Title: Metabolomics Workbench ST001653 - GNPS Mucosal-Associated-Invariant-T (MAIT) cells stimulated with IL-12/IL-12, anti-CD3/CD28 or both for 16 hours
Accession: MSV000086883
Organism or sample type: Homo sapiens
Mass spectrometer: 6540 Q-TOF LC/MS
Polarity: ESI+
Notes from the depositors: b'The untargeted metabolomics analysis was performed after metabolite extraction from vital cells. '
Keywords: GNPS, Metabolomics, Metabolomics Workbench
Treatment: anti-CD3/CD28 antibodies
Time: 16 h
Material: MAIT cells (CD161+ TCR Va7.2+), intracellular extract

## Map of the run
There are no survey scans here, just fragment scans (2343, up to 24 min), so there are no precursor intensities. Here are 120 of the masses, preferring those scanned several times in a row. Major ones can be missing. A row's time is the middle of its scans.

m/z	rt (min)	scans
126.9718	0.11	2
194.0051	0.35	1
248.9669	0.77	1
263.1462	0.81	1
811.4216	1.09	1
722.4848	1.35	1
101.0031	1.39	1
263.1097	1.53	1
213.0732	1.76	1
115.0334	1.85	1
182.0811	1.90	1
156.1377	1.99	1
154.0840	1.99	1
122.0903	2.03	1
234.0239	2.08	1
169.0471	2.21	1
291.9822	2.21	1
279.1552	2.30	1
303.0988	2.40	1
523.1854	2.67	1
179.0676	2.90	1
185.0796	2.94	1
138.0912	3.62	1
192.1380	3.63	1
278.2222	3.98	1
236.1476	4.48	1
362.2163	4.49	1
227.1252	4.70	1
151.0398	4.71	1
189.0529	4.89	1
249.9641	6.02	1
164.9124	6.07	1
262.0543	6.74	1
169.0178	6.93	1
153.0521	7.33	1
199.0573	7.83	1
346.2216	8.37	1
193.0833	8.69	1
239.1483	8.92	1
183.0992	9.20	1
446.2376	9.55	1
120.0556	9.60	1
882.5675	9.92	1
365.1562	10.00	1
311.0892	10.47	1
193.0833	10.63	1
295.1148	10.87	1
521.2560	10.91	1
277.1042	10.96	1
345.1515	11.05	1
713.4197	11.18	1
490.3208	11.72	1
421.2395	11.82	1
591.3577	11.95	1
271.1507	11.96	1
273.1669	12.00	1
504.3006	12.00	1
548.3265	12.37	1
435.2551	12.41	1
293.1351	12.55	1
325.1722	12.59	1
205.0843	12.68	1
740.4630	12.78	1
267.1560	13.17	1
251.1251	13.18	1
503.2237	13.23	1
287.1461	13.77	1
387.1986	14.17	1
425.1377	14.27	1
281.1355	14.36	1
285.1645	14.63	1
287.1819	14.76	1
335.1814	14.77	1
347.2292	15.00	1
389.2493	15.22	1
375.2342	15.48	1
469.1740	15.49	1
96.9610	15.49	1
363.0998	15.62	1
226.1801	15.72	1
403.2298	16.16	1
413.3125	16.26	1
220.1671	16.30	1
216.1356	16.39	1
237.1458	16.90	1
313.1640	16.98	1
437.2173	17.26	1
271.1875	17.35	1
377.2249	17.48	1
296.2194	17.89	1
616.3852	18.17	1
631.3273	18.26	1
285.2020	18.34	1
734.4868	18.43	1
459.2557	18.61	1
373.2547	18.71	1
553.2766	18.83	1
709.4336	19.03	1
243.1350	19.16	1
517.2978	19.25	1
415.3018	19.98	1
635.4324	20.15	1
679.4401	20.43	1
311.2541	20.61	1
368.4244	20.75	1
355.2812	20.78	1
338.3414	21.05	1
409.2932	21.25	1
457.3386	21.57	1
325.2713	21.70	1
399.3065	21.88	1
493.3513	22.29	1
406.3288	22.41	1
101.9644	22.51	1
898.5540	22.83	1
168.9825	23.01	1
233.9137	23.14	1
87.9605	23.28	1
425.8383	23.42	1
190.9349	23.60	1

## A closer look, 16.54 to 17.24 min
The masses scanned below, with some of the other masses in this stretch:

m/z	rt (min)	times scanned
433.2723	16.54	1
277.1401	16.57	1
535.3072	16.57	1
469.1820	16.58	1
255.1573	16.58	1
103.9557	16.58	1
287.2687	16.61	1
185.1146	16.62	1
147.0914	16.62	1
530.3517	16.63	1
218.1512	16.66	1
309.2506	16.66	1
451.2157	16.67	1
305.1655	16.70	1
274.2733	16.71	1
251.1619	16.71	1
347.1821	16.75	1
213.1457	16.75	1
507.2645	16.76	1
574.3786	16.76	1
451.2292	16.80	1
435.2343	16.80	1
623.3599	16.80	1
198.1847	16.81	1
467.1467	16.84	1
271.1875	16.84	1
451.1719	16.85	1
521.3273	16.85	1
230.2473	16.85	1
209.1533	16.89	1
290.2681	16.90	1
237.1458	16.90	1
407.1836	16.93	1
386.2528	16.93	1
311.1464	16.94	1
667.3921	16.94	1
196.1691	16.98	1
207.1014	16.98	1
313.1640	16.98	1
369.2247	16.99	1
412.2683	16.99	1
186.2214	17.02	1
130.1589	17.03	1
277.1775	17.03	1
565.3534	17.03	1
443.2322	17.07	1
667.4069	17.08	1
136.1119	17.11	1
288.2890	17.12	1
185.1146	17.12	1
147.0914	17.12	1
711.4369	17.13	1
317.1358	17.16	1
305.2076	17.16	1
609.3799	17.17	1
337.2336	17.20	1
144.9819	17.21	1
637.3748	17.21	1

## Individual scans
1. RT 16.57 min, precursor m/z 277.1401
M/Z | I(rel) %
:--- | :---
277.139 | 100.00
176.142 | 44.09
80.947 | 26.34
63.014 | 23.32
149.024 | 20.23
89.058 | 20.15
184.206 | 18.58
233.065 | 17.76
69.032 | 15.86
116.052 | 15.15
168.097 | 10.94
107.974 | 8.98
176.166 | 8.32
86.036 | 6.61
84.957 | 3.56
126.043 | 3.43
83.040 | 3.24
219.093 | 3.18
Best ion formula, uncertain: C14H22NaO4+. This ion alone may not settle the call.

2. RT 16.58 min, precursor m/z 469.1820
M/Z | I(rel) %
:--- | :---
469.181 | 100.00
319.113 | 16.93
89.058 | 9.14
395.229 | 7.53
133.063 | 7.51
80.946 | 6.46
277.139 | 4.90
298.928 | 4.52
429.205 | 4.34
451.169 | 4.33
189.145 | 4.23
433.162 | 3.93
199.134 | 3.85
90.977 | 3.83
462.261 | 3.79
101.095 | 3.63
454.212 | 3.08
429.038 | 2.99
Best ion formula, uncertain: C24H30NaO8+.

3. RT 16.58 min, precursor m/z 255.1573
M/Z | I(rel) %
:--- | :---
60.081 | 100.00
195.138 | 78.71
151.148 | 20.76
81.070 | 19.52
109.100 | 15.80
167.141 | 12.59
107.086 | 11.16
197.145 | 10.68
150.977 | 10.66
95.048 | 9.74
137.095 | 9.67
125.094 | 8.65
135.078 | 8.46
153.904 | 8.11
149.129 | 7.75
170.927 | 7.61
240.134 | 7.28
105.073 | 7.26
Best ion formula, uncertain: C12H24NaO4+. Confidence 0.57.
Fragment ions: 195.138 C12H19O2+; 167.141 C9H20NaO+ (loss of C3H4O3); 151.148 C11H19+; 137.095 C9H13O+; 135.078 C7H12NaO+ (loss of C5H12O3); 125.094 C6H14NaO+ (loss of C6H10O3); 109.100 C8H13+; 107.086 C8H11+; 95.048 C6H7O+; 81.070 C6H9+

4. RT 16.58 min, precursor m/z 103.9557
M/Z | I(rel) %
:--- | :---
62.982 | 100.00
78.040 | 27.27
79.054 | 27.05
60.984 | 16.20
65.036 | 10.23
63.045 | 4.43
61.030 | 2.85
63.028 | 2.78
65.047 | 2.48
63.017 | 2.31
Likely inorganic or metal-containing ion. Confidence 0.80.

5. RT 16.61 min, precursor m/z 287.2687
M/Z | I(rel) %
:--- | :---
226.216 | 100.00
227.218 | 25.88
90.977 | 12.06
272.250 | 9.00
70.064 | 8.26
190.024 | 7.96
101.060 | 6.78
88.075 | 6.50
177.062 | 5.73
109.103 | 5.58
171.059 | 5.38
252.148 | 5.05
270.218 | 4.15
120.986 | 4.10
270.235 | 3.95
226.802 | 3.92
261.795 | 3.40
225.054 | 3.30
Ion C16H35N2O2+, likely [M+H]+ of C16H34N2O2; structure open. A better scan would help confirm this. Confidence 0.76.
Fragment ions: 226.216 C14H28NO+ (loss of C2H7NO); 101.060 C5H9O2+ (loss of C11H26N2); 88.075 C4H10NO+ (loss of C12H25NO)

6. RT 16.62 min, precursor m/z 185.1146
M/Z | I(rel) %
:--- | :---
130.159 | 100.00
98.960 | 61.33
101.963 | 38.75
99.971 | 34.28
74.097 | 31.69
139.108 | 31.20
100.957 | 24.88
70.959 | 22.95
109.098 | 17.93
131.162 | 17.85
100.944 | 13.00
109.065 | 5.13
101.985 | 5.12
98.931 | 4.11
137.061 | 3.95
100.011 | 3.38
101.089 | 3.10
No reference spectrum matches. No formula scored well. Neutral losses: CH2O2 to 139.108. Small ions: 109.065 C7H9O+.

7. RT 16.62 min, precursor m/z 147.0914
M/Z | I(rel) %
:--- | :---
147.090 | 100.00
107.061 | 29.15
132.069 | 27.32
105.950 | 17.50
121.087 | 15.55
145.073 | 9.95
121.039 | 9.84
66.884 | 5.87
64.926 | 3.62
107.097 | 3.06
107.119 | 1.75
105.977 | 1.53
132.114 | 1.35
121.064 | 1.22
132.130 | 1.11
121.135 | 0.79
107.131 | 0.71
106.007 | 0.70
Ion C9H11N2+, likely [M+H]+ of C9H10N2; structure open.

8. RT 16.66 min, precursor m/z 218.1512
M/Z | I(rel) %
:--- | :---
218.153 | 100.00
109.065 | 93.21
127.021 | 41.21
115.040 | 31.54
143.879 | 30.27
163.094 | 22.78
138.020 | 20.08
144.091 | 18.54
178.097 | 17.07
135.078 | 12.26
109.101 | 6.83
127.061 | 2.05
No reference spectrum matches. No formula scored well. Small ions: 115.040 C5H7O3+, 109.101 C8H13+, 109.065 C7H9O+.

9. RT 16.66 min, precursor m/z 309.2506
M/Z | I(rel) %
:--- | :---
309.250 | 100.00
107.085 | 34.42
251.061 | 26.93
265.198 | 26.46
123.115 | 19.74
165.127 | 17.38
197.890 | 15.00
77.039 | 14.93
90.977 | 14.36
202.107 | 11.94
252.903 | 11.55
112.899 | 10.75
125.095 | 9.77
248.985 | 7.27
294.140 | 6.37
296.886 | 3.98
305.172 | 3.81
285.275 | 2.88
Elutes with scan 5, and together they fit one molecule, C16H34N2O2, as [M+H]+ there and [M+Na]+ here. That would make the ion C16H34N2NaO2+.

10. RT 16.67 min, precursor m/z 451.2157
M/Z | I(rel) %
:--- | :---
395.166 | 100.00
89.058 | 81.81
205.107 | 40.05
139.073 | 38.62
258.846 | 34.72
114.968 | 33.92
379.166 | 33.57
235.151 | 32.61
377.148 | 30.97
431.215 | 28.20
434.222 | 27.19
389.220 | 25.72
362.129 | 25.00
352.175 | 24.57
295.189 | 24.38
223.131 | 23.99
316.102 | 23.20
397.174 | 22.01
Best ion formula, uncertain: C20H35O11+. The call may need more than this one scan.

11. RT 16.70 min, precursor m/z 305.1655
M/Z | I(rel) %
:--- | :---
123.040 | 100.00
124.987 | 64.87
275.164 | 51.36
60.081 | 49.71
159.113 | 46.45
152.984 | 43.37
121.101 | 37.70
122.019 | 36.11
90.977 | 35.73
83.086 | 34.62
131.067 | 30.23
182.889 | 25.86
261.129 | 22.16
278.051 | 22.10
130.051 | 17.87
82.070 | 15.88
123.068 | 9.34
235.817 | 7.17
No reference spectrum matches. No formula scored well. Small ions: 121.101 C9H13+, 60.081 C3H10N+.

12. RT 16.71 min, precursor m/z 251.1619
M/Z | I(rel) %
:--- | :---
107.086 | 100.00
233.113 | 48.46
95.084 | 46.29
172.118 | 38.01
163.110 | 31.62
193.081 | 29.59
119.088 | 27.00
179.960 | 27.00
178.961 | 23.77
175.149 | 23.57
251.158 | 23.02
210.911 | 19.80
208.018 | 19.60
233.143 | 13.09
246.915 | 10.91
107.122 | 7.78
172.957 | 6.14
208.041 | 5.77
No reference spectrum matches. No formula scored well. Small ions: 172.118 C6H14N5O+.

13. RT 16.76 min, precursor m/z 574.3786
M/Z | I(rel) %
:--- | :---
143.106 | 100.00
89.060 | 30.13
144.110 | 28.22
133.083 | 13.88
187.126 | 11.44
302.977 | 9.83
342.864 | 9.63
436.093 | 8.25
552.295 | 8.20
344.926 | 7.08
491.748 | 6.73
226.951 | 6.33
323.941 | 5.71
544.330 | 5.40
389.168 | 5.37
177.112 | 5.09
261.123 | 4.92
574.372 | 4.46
Best ion formula, uncertain: C26H56NO12+. Confidence 0.85.
Fragment ions: 574.372 precursor; 544.330 C24H50NO12+ (loss of C2H6); 177.112 C8H17O4+; 143.106 C8H15O2+; 89.060 C4H9O2+

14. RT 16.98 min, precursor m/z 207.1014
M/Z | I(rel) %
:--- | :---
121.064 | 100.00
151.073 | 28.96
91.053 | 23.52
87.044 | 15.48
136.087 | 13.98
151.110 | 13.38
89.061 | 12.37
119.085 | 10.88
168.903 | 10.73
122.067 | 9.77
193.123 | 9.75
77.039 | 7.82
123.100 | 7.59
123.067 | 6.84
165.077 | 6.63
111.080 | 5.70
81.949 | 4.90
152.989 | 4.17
Ion C12H15O3+, likely [M+H]+ of C12H14O3; structure open. Confidence 0.80.
Fragment ions: 136.087 C9H12O+•; 121.064 C8H9O+ (loss of C4H6O2); 119.085 C9H11+ (loss of C3H4O3); 111.080 C7H11O+ (loss of C5H4O2); 87.044 C4H7O2+ (loss of C8H8O); 77.039 C6H5+ (loss of C6H10O3)

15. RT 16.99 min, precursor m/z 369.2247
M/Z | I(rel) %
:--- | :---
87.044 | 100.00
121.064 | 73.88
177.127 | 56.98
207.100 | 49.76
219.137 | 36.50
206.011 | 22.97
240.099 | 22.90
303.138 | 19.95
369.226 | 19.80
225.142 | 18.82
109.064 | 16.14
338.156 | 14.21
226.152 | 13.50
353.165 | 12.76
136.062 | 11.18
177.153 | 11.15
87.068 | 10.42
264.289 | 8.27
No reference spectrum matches. Candidate ion formulas, none certain: C20H33O6+, score 0.15. Small ions: 87.044 C4H7O2+.

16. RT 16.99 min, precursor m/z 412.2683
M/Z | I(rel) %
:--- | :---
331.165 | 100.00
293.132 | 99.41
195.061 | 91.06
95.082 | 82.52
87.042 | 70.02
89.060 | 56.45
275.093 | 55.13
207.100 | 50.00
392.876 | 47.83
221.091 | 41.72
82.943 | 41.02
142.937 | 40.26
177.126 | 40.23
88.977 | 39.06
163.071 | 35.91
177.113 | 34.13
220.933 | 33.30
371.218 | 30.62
Best ion formula, uncertain: C22H38NO6+. A better scan would help confirm this. Much of the strong signal is not assigned to this ion.

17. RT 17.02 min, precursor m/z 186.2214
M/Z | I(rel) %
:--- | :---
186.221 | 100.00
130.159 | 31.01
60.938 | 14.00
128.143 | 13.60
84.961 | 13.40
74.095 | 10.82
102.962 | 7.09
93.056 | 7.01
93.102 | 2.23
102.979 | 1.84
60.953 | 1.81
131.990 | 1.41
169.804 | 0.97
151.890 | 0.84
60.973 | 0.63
Composition C12H28N+; not identified further.

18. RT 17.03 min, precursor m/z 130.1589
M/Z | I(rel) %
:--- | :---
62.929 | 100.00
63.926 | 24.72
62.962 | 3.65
Best ion formula, uncertain: C8H20N+. May be an in-source fragment. Much of the strong signal is not assigned to this ion.

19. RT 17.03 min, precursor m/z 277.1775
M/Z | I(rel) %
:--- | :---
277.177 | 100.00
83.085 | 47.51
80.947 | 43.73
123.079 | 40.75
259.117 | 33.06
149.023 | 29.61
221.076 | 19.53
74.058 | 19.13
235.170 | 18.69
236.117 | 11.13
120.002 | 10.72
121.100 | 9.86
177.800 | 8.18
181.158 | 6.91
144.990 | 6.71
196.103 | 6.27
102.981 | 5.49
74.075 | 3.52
[M+Na]+ of C15H26O3, probably 6-Acetoxydihydrotheaspirane, CC(=O)OC1(C)CCCC(C)(C)C12CCC(C)O2.

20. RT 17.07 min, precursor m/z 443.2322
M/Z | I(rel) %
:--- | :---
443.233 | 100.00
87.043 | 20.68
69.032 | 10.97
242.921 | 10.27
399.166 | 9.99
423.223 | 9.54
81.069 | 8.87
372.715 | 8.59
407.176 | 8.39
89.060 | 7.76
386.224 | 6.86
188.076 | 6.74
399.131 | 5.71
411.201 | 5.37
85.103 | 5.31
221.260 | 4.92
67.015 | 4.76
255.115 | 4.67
Best ion formula, uncertain: C28H31N2O3+.

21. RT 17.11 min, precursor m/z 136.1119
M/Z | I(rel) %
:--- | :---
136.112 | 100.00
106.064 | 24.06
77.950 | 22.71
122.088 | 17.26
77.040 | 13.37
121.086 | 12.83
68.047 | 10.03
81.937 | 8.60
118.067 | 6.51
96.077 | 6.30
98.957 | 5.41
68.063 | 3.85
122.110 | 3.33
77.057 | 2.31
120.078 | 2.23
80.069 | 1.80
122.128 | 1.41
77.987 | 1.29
Composition C9H14N+; not identified further.

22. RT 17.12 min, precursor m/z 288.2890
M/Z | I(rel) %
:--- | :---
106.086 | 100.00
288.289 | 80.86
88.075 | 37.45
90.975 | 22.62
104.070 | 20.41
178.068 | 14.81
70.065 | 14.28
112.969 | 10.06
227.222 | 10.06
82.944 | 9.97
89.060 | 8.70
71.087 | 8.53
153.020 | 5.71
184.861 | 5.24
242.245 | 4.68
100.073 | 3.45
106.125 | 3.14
Composition C17H38NO2+; not identified further. Confidence 0.95.
Fragment ions: 288.289 precursor; 106.086 C4H12NO2+ (loss of C13H26); 104.070 C4H10NO2+ (loss of C13H28); 88.075 C4H10NO+; 70.065 C4H8N+

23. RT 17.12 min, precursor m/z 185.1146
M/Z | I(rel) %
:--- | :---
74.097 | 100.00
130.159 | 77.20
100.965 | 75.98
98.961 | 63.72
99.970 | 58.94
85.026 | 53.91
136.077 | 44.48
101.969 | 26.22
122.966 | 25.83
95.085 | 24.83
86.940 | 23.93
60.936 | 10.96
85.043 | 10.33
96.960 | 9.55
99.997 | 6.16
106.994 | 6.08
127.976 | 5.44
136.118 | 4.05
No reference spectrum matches. No formula scored well. Small ions: 95.085 C7H11+.

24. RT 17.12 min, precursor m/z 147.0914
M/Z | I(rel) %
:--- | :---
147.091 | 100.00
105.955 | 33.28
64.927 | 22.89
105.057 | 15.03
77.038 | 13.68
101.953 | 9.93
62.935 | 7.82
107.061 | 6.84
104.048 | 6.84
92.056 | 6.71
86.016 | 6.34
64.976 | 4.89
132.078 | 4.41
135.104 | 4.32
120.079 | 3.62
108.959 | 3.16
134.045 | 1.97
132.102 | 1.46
Ion C9H11N2+, likely [M+H]+ of C9H10N2; structure open.

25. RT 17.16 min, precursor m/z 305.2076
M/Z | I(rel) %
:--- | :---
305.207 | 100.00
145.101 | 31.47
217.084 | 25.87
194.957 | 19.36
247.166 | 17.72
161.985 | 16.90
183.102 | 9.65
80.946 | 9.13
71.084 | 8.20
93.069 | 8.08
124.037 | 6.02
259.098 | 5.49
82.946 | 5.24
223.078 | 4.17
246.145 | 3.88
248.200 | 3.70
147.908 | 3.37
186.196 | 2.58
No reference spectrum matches. No formula scored well. Small ions: 93.069 C7H9+.

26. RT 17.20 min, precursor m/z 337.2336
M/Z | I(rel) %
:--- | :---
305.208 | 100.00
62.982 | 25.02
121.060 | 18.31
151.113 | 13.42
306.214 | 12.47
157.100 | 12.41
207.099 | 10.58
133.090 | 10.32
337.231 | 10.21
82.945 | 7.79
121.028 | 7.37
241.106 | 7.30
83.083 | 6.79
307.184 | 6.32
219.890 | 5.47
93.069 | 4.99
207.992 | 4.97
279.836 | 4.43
Best ion formula, uncertain: C18H34NaO4+. A better scan would help confirm this. Confidence 0.72.
Possible structures for C18H34O4 [M+Na]+ (probability): 15% Dibutyl sebacate, CCCCOC(=O)CCCCCCCCC(=O)OCCCC; 85% none of these
Fragment ions: 337.231 precursor; 305.208 C17H30NaO3+ (loss of CH4O); 207.099 C10H16NaO3+ (loss of C8H18O); 93.069 C7H9+

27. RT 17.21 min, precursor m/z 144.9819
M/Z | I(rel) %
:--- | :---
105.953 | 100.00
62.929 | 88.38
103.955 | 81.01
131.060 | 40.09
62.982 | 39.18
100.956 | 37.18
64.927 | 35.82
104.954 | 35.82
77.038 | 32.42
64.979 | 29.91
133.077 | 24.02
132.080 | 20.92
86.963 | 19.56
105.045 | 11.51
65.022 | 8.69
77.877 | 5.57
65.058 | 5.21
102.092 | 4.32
Likely inorganic or metal-containing ion. Confidence 0.65.

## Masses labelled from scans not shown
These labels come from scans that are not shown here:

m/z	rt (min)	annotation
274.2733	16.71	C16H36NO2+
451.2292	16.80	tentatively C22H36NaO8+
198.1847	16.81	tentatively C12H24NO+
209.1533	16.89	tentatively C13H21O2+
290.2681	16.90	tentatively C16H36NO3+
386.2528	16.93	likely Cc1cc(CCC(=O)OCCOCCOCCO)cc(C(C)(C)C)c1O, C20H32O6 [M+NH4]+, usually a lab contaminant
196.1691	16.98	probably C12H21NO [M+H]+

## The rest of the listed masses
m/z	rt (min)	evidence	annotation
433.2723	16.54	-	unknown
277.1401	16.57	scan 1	tentatively C14H22NaO4+
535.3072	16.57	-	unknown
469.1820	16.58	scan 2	tentatively C24H30NaO8+
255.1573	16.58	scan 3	tentatively C12H24NaO4+
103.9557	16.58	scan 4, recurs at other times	probably an inorganic or metal-containing ion (perhaps background, or a peak's tail)
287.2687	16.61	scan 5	probably C16H34N2O2 [M+H]+
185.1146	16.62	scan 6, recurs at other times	unknown (perhaps background, or a peak's tail)
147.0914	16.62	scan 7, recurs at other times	probably C9H10N2 [M+H]+ (perhaps background, or a peak's tail)
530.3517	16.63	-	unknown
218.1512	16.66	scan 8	unknown
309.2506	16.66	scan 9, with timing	probably [M+Na]+ of the molecule that gives 287.2687 (C16H34N2O2)
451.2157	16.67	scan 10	tentatively C20H35O11+
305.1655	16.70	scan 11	unknown
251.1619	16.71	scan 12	unknown
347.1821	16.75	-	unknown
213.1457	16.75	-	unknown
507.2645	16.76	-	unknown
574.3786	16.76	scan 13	tentatively C26H56NO12+
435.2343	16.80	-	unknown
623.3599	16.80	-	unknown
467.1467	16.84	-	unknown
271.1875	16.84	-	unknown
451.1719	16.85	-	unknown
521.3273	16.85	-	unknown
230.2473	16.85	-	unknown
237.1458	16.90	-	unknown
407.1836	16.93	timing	probably [M+K]+ of the molecule that gives 386.2528 (likely Cc1cc(CCC(=O)OCCOCCOCCO)cc(C(C)(C)C)c1O), usually a lab contaminant
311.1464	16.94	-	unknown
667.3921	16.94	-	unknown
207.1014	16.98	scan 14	probably C12H14O3 [M+H]+
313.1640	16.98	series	probably an ethoxylated polymer, in a series 44.026 Da apart in neutral mass
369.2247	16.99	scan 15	unknown
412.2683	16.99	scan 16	tentatively C22H38NO6+ (the spectrum may be mixed)
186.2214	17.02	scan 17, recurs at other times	probably C12H28N+ (perhaps background, or a peak's tail)
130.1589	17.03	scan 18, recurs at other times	tentatively C8H20N+ (the spectrum may be mixed) (perhaps background, or a peak's tail)
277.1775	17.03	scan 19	likely 6-Acetoxydihydrotheaspirane, C15H26O3 [M+Na]+
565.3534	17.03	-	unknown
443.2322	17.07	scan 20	tentatively C28H31N2O3+
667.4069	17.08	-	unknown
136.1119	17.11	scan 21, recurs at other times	probably C9H14N+ (perhaps background, or a peak's tail)
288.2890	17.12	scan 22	C17H38NO2+
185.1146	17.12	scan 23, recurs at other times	unknown (perhaps background, or a peak's tail)
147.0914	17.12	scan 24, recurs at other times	probably C9H10N2 [M+H]+ (perhaps background, or a peak's tail)
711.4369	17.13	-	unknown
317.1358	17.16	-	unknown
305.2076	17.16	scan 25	unknown
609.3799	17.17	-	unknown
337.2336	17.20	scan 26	tentatively C18H34NaO4+
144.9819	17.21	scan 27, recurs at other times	probably an inorganic or metal-containing ion (perhaps background, or a peak's tail)
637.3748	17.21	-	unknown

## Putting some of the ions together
- At 16.61 min, 2 masses probably come from one molecule, C16H34N2O2: 287.2687 [M+H]+ and 309.2506 [M+Na]+.
- At 16.93 min, 2 masses probably come from one molecule, likely Cc1cc(CCC(=O)OCCOCCOCCO)cc(C(C)(C)C)c1O (C20H32O6), usually a lab contaminant: 386.2528 [M+NH4]+ and 407.1836 [M+K]+.